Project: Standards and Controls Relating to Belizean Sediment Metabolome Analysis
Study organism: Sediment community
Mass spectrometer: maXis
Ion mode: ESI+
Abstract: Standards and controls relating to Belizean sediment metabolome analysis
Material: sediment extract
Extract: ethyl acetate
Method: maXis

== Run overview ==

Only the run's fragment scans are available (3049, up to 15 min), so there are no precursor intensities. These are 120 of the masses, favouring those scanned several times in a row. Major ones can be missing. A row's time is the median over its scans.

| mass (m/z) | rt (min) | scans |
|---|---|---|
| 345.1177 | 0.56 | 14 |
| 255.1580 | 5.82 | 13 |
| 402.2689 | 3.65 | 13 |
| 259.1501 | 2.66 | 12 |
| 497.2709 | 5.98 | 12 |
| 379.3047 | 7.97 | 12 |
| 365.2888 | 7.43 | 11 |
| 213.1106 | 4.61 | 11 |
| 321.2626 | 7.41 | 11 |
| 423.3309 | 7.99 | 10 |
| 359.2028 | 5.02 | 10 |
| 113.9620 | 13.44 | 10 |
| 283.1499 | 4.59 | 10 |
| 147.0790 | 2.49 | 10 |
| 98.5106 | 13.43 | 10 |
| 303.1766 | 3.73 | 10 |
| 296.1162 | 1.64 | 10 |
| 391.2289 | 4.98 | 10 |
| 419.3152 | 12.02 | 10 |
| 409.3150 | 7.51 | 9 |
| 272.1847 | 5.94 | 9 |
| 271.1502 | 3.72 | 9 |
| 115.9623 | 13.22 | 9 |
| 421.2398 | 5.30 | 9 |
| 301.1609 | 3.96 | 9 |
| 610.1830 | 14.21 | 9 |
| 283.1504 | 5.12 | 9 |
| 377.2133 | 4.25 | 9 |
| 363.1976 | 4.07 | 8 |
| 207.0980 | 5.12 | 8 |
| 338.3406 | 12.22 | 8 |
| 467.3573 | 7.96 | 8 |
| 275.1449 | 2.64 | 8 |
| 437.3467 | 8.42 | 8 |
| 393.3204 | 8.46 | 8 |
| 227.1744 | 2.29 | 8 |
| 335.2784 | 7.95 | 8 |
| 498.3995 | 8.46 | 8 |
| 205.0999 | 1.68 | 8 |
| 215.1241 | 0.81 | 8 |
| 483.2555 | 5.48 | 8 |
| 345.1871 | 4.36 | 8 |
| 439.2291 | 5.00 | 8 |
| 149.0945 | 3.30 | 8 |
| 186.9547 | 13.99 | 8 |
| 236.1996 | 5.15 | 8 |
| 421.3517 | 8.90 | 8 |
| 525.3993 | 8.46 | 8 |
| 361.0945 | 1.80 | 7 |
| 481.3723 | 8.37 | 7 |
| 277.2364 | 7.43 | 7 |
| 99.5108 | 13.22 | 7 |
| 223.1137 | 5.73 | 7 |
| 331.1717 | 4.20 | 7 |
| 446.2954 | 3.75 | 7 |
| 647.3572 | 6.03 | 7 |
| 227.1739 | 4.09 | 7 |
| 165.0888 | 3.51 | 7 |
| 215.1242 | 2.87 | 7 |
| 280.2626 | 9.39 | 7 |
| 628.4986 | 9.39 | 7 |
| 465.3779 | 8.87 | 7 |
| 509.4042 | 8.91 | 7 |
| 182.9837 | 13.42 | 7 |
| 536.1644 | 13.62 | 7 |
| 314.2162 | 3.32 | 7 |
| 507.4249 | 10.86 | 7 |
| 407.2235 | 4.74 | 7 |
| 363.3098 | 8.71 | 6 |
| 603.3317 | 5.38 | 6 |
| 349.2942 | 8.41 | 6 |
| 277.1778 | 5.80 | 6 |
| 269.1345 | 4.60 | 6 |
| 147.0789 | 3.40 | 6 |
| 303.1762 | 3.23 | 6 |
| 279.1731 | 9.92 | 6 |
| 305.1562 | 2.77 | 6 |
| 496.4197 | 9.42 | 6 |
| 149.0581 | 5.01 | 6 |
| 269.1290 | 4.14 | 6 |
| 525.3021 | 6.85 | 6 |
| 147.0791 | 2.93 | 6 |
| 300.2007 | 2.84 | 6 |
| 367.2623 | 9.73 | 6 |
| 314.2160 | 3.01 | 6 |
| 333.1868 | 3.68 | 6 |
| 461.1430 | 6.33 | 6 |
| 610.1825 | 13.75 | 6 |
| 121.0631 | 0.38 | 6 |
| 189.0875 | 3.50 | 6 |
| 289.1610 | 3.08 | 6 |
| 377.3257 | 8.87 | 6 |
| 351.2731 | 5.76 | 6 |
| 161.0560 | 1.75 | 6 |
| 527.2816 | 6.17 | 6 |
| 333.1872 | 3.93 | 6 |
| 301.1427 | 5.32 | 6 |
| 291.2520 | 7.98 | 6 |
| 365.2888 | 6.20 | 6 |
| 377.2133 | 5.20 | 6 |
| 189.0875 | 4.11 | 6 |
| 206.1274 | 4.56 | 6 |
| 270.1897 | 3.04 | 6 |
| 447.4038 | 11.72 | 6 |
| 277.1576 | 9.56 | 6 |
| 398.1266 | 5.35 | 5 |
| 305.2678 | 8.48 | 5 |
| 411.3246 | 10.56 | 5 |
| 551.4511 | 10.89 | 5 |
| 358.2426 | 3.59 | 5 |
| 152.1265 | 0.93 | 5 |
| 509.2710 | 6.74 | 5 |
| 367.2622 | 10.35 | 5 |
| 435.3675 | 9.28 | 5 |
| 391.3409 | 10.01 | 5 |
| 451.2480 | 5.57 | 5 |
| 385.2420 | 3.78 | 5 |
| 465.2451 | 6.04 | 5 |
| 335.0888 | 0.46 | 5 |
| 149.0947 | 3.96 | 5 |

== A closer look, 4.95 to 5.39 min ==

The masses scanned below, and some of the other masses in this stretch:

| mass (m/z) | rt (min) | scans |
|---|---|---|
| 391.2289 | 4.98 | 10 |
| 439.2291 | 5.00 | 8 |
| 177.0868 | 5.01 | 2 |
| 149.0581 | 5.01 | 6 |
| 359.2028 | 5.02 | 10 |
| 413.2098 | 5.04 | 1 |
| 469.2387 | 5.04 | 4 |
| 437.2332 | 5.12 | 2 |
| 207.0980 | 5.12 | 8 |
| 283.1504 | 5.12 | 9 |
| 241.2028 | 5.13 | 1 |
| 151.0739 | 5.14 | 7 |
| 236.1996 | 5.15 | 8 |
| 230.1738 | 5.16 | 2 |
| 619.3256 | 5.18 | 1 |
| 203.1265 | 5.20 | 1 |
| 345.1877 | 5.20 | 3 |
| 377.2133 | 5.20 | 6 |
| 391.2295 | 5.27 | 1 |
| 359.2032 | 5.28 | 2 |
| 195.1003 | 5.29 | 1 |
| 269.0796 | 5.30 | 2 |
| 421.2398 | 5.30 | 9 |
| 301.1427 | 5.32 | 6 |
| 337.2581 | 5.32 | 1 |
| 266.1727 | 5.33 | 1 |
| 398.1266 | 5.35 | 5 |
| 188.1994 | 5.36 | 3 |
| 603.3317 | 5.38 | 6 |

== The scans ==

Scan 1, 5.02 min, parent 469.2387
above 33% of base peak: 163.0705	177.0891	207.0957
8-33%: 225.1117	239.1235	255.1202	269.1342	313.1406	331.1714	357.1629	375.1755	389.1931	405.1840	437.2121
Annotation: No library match. Formula: undetermined.

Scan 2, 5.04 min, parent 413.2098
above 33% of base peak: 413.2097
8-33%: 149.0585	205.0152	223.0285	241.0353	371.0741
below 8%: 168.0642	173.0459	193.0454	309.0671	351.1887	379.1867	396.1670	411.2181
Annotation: Tentative composition C15H30N6NaO6+. This ion alone may not settle the call.

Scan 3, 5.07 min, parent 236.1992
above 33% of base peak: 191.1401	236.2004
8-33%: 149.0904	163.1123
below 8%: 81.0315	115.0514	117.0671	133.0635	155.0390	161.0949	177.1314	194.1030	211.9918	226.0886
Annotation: The ion is C15H26NO+. A better scan would help confirm this. Some main peaks are unassigned, so the spectrum may be mixed.

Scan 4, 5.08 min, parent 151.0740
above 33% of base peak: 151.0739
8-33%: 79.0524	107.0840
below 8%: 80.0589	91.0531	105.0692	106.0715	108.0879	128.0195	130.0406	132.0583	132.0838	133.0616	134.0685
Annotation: Ion C9H11O2+, likely [M+H]+ of C9H10O2; structure open.

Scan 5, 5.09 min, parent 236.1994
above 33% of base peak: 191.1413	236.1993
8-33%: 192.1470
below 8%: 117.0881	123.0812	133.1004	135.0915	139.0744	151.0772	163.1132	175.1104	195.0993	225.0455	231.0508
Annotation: Tentative composition C15H26NO+. Estimated probability 0.56.
Peak formulas, by exact mass:
  236.1993 = precursor
  191.1413 = C13H19O+ (C2H7N lost)
  133.1004 = C10H13+

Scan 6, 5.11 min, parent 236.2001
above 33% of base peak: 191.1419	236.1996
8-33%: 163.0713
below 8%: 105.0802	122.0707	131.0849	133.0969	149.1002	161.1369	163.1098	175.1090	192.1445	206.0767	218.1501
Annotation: The ion is C15H26NO+. Estimated probability 0.98.
Peak formulas, by exact mass:
  236.1996 = precursor
  191.1419 = C13H19O+ (C2H7N lost)
  163.1098 = C11H15O+ (C4H11N lost)

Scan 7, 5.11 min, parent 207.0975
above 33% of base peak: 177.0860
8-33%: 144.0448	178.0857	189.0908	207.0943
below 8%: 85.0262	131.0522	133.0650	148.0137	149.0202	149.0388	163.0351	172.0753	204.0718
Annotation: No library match. Ranked ion formulas (unconfirmed): C7H15N2O5+, score 0.16. Precursor loses CH2O to 177.0860.

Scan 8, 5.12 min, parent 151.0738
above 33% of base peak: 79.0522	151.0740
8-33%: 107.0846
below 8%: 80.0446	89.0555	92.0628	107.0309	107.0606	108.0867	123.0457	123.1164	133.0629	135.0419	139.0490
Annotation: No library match. Formula: undetermined. Precursor loses H2O to 133.0629, CO2 to 107.0846. Small ions: 107.0846 C8H11+.

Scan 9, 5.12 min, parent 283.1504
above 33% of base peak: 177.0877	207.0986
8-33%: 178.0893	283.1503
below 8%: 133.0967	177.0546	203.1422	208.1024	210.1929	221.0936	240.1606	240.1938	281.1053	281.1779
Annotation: Tentative composition C11H19N6O3+. Possibly formed in the source. Estimated probability 0.81.
Peak formulas, by exact mass:
  283.1503 = precursor
  207.0986 = C10H13N3O2+•
  177.0877 = C7H9N6+

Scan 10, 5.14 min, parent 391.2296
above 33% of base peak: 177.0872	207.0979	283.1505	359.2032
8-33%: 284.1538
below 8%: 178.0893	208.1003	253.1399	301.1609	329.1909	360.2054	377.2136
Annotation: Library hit: Hexa(methoxymethyl)melamine; C15H30N6O6; [M+H]+; COCN(COC)c1nc(N(COC)COC)nc(N(COC)COC)n1.
Peak formulas, by exact mass:
  329.1909 = C13H25N6O4+ (C2H6O2 lost)
  283.1505 = C13H21N3O4+•
  207.0979 = C8H11N6O+
  177.0872 = C7H9N6+

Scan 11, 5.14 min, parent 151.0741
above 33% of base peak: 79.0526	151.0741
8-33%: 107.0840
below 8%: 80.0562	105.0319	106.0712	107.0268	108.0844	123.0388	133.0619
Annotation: Ion C9H11O2+, likely [M+H]+ of C9H10O2; structure open.

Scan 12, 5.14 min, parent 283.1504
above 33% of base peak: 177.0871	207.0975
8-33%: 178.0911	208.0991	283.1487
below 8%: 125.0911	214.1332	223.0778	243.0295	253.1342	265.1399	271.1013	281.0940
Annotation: Tentative composition C11H19N6O3+. Possibly formed in the source. Estimated probability 0.88.
Peak formulas, by exact mass:
  283.1487 = precursor
  207.0975 = C8H11N6O+ (C3H8O2 lost)
  177.0871 = C7H9N6+

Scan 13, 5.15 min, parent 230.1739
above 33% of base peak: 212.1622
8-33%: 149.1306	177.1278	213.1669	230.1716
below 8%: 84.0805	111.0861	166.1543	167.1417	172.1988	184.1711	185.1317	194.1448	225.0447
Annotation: The ion is C12H24NO3+. Estimated probability 0.99.
Peak formulas, by exact mass:
  230.1716 = precursor
  212.1622 = C12H22NO2+ (H2O lost)
  167.1417 = C11H19O+ (CH5NO2 lost)
  149.1306 = C11H17+

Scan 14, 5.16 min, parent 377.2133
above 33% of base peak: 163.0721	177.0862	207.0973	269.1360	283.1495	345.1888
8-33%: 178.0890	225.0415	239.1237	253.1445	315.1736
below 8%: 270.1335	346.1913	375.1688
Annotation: [M+H]+ of C14H28N6O6; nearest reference COCN(CO)c1nc(N(COC)COC)nc(N(COC)COC)n1, or a close isomer.
Peak formulas, by exact mass:
  283.1495 = C11H19N6O3+
  269.1360 = C12H19N3O4+•
  239.1237 = C11H17N3O3+•
  207.0973 = C8H11N6O+
  163.0721 = C6H7N6+

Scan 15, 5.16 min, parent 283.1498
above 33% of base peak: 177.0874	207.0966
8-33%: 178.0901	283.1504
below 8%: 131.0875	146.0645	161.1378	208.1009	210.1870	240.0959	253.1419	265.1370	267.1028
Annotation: The ion is C11H19N6O3+. Possibly formed in the source. Estimated probability 0.93.
Peak formulas, by exact mass:
  283.1504 = precursor
  207.0966 = C8H11N6O+ (C3H8O2 lost)
  177.0874 = C7H9N6+

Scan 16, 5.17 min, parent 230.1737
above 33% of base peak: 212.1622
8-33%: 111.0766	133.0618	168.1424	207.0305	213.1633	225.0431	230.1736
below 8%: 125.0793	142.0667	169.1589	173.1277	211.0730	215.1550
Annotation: The ion is C12H24NO3+. A better scan would help confirm this. Estimated probability 0.97.
Peak formulas, by exact mass:
  230.1736 = precursor
  212.1622 = C12H22NO2+ (H2O lost)

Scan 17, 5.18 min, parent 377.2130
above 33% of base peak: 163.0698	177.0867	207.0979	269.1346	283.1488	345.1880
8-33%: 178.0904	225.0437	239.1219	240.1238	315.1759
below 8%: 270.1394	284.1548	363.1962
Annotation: Level 3: C14H28N6O6 | [M+H]+ | COCN(CO)c1nc(N(COC)COC)nc(N(COC)COC)n1 or isomer.
Peak formulas, by exact mass:
  283.1488 = C11H19N6O3+
  269.1346 = C12H19N3O4+•
  239.1219 = C8H19N2O6+
  207.0979 = C8H11N6O+
  163.0698 = C5H11N2O4+

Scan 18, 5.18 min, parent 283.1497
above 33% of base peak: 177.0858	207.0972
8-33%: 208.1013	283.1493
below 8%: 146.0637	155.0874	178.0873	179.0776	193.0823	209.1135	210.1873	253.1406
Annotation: The ion is C11H19N6O3+. Possibly formed in the source. Estimated probability 0.93.
Peak formulas, by exact mass:
  283.1493 = precursor
  207.0972 = C8H11N6O+ (C3H8O2 lost)

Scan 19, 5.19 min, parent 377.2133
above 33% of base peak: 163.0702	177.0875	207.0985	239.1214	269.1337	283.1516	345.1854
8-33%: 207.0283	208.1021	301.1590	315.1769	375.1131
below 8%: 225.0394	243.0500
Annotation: C14H28N6O6, [M+H]+: COCN(CO)c1nc(N(COC)COC)nc(N(COC)COC)n1 or an isomer (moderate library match).
Peak formulas, by exact mass:
  301.1590 = C11H21N6O4+ (C3H8O2 lost)
  283.1516 = C13H21N3O4+•
  239.1214 = C8H19N2O6+
  207.0985 = C10H13N3O2+•
  177.0875 = C7H9N6+
  163.0702 = C5H11N2O4+

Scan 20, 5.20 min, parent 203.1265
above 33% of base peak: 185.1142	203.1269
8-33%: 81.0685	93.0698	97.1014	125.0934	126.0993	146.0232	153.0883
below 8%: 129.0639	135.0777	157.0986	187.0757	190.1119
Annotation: The ion is C10H19O4+. A better scan would help confirm this.

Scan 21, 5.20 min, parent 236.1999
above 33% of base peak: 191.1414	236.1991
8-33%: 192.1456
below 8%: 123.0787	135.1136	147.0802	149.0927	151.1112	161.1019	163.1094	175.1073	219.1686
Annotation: The ion is C15H26NO+. A better scan would help confirm this. Estimated probability 0.93.
Peak formulas, by exact mass:
  236.1991 = precursor
  191.1414 = C13H19O+ (C2H7N lost)
  151.1112 = C10H15O+ (C5H11N lost)
  123.0787 = C8H11O+

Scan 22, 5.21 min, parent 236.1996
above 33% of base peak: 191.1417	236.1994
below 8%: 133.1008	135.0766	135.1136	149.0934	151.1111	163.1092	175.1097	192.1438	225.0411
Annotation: The ion is C15H26NO+. A better scan would help confirm this. Estimated probability 0.92.
Peak formulas, by exact mass:
  236.1994 = precursor
  191.1417 = C13H19O+ (C2H7N lost)
  133.1008 = C10H13+

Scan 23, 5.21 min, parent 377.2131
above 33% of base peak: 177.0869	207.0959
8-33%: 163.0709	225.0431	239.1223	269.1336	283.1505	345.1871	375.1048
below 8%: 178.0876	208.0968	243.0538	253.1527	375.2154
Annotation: Level 3: C14H28N6O6 | [M+H]+ | COCN(CO)c1nc(N(COC)COC)nc(N(COC)COC)n1 or isomer.
Peak formulas, by exact mass:
  239.1223 = C8H19N2O6+
  207.0959 = C7H15N2O5+
  177.0869 = C7H9N6+

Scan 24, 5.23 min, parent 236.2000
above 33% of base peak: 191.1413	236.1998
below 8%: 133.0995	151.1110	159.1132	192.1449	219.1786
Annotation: The ion is C15H26NO+. A better scan would help confirm this. Estimated probability 0.95.
Peak formulas, by exact mass:
  236.1998 = precursor
  191.1413 = C13H19O+ (C2H7N lost)

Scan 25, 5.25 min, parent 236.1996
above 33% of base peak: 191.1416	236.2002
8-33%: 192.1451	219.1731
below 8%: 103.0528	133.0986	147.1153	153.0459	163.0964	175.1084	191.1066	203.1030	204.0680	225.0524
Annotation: Tentative composition C15H26NO+. Estimated probability 0.61.
Peak formulas, by exact mass:
  236.2002 = precursor
  219.1731 = C15H23O+ (NH3 lost)
  191.1416 = C13H19O+ (C2H7N lost)

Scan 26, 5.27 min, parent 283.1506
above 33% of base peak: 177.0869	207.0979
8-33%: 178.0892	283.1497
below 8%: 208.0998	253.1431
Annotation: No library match. Formula: undetermined.

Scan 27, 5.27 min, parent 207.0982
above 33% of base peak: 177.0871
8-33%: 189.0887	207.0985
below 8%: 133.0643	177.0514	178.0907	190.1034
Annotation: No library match. Formula: undetermined. Precursor loses CH2O to 177.0871.

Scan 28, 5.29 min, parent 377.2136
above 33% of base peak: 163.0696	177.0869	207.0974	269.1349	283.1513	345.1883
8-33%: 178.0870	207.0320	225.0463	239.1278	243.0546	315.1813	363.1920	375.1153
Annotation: Likely COCN(CO)c1nc(N(COC)COC)nc(N(COC)COC)n1 (C14H28N6O6, [M+H]+). A better scan would help confirm this. Estimated probability 0.73.
Peak formulas, by exact mass:
  283.1513 = C13H21N3O4+•
  269.1349 = C12H19N3O4+•
  207.0974 = C8H11N6O+
  177.0869 = C7H9N6+
  163.0696 = C5H11N2O4+
Possible structures for C14H28N6O6 [M+H]+ (probability):
  COCN(CO)c1nc(N(COC)COC)nc(N(COC)COC)n1: 73%
  COCN(COC)c1nc(N(COC)COC)nc(N(COC)OC)n1: 5%
  other: 22%

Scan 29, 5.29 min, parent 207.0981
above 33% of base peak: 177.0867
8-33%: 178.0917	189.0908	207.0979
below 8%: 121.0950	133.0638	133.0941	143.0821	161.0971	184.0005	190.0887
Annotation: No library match. Ranked ion formulas (unconfirmed): C10H16NaO3+, score 0.09. Precursor loses CH2O to 177.0867.

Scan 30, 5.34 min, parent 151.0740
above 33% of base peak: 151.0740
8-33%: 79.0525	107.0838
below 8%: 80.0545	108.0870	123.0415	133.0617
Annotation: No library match. Formula: undetermined. Precursor loses H2O to 133.0617, CO2 to 107.0838.

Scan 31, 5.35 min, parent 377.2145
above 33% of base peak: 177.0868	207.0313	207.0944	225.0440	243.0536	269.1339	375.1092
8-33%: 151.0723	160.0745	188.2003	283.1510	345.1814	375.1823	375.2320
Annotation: The ion is C14H29N6O6+. A better scan would help confirm this.

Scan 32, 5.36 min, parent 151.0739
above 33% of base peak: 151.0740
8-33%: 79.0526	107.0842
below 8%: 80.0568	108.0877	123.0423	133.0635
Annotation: Ion C9H11O2+, likely [M+H]+ of C9H10O2; structure open.

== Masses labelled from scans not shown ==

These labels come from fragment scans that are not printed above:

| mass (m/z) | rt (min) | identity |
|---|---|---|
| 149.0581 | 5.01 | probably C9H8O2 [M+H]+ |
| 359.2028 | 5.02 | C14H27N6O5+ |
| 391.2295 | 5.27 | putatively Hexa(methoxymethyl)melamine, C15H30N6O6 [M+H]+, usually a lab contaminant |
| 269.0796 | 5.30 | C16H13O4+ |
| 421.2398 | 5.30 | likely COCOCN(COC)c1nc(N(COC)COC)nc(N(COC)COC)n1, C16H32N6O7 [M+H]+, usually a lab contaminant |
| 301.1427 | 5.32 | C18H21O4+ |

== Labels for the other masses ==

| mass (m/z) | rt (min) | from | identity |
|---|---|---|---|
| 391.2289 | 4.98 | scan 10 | putatively Hexa(methoxymethyl)melamine, C15H30N6O6 [M+H]+, usually a lab contaminant |
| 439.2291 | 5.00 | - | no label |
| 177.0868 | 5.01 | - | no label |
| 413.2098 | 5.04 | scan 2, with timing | probably [M+Na]+ of the molecule that gives 391.2289 (putatively Hexa(methoxymethyl)melamine), usually a lab contaminant |
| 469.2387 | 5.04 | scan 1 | no label |
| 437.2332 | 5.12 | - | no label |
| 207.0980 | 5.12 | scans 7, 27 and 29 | no label |
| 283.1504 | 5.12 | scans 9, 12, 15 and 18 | tentatively C11H19N6O3+ |
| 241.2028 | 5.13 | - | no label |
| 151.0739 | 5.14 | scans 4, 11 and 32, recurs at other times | probably C9H10O2 [M+H]+ (perhaps background, or a peak's tail) |
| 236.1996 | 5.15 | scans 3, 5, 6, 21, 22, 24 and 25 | probably C15H26NO+ (the spectrum may be mixed) |
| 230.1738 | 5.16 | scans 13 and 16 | C12H24NO3+ |
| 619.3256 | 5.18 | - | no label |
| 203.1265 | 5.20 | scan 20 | probably C10H19O4+ |
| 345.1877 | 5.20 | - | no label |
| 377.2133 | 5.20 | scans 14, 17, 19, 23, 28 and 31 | likely COCN(CO)c1nc(N(COC)COC)nc(N(COC)COC)n1, C14H28N6O6 [M+H]+, usually a lab contaminant |
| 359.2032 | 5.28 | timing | probably [M+H-H2O]+ of the molecule that gives 377.2133 (likely COCN(CO)c1nc(N(COC)COC)nc(N(COC)COC)n1), usually a lab contaminant |
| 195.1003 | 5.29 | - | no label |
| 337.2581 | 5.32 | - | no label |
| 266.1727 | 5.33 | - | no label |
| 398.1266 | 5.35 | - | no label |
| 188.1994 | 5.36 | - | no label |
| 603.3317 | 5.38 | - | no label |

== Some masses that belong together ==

- At 4.98 min, 2 masses probably come from one molecule, putatively Hexa(methoxymethyl)melamine (C15H30N6O6), usually a lab contaminant: 391.2289 [M+H]+ and 413.2098 [M+Na]+.
- At 5.20 min, 2 masses probably come from one molecule, likely COCN(CO)c1nc(N(COC)COC)nc(N(COC)COC)n1 (C14H28N6O6), usually a lab contaminant: 377.2133 [M+H]+ and 359.2032 [M+H-H2O]+.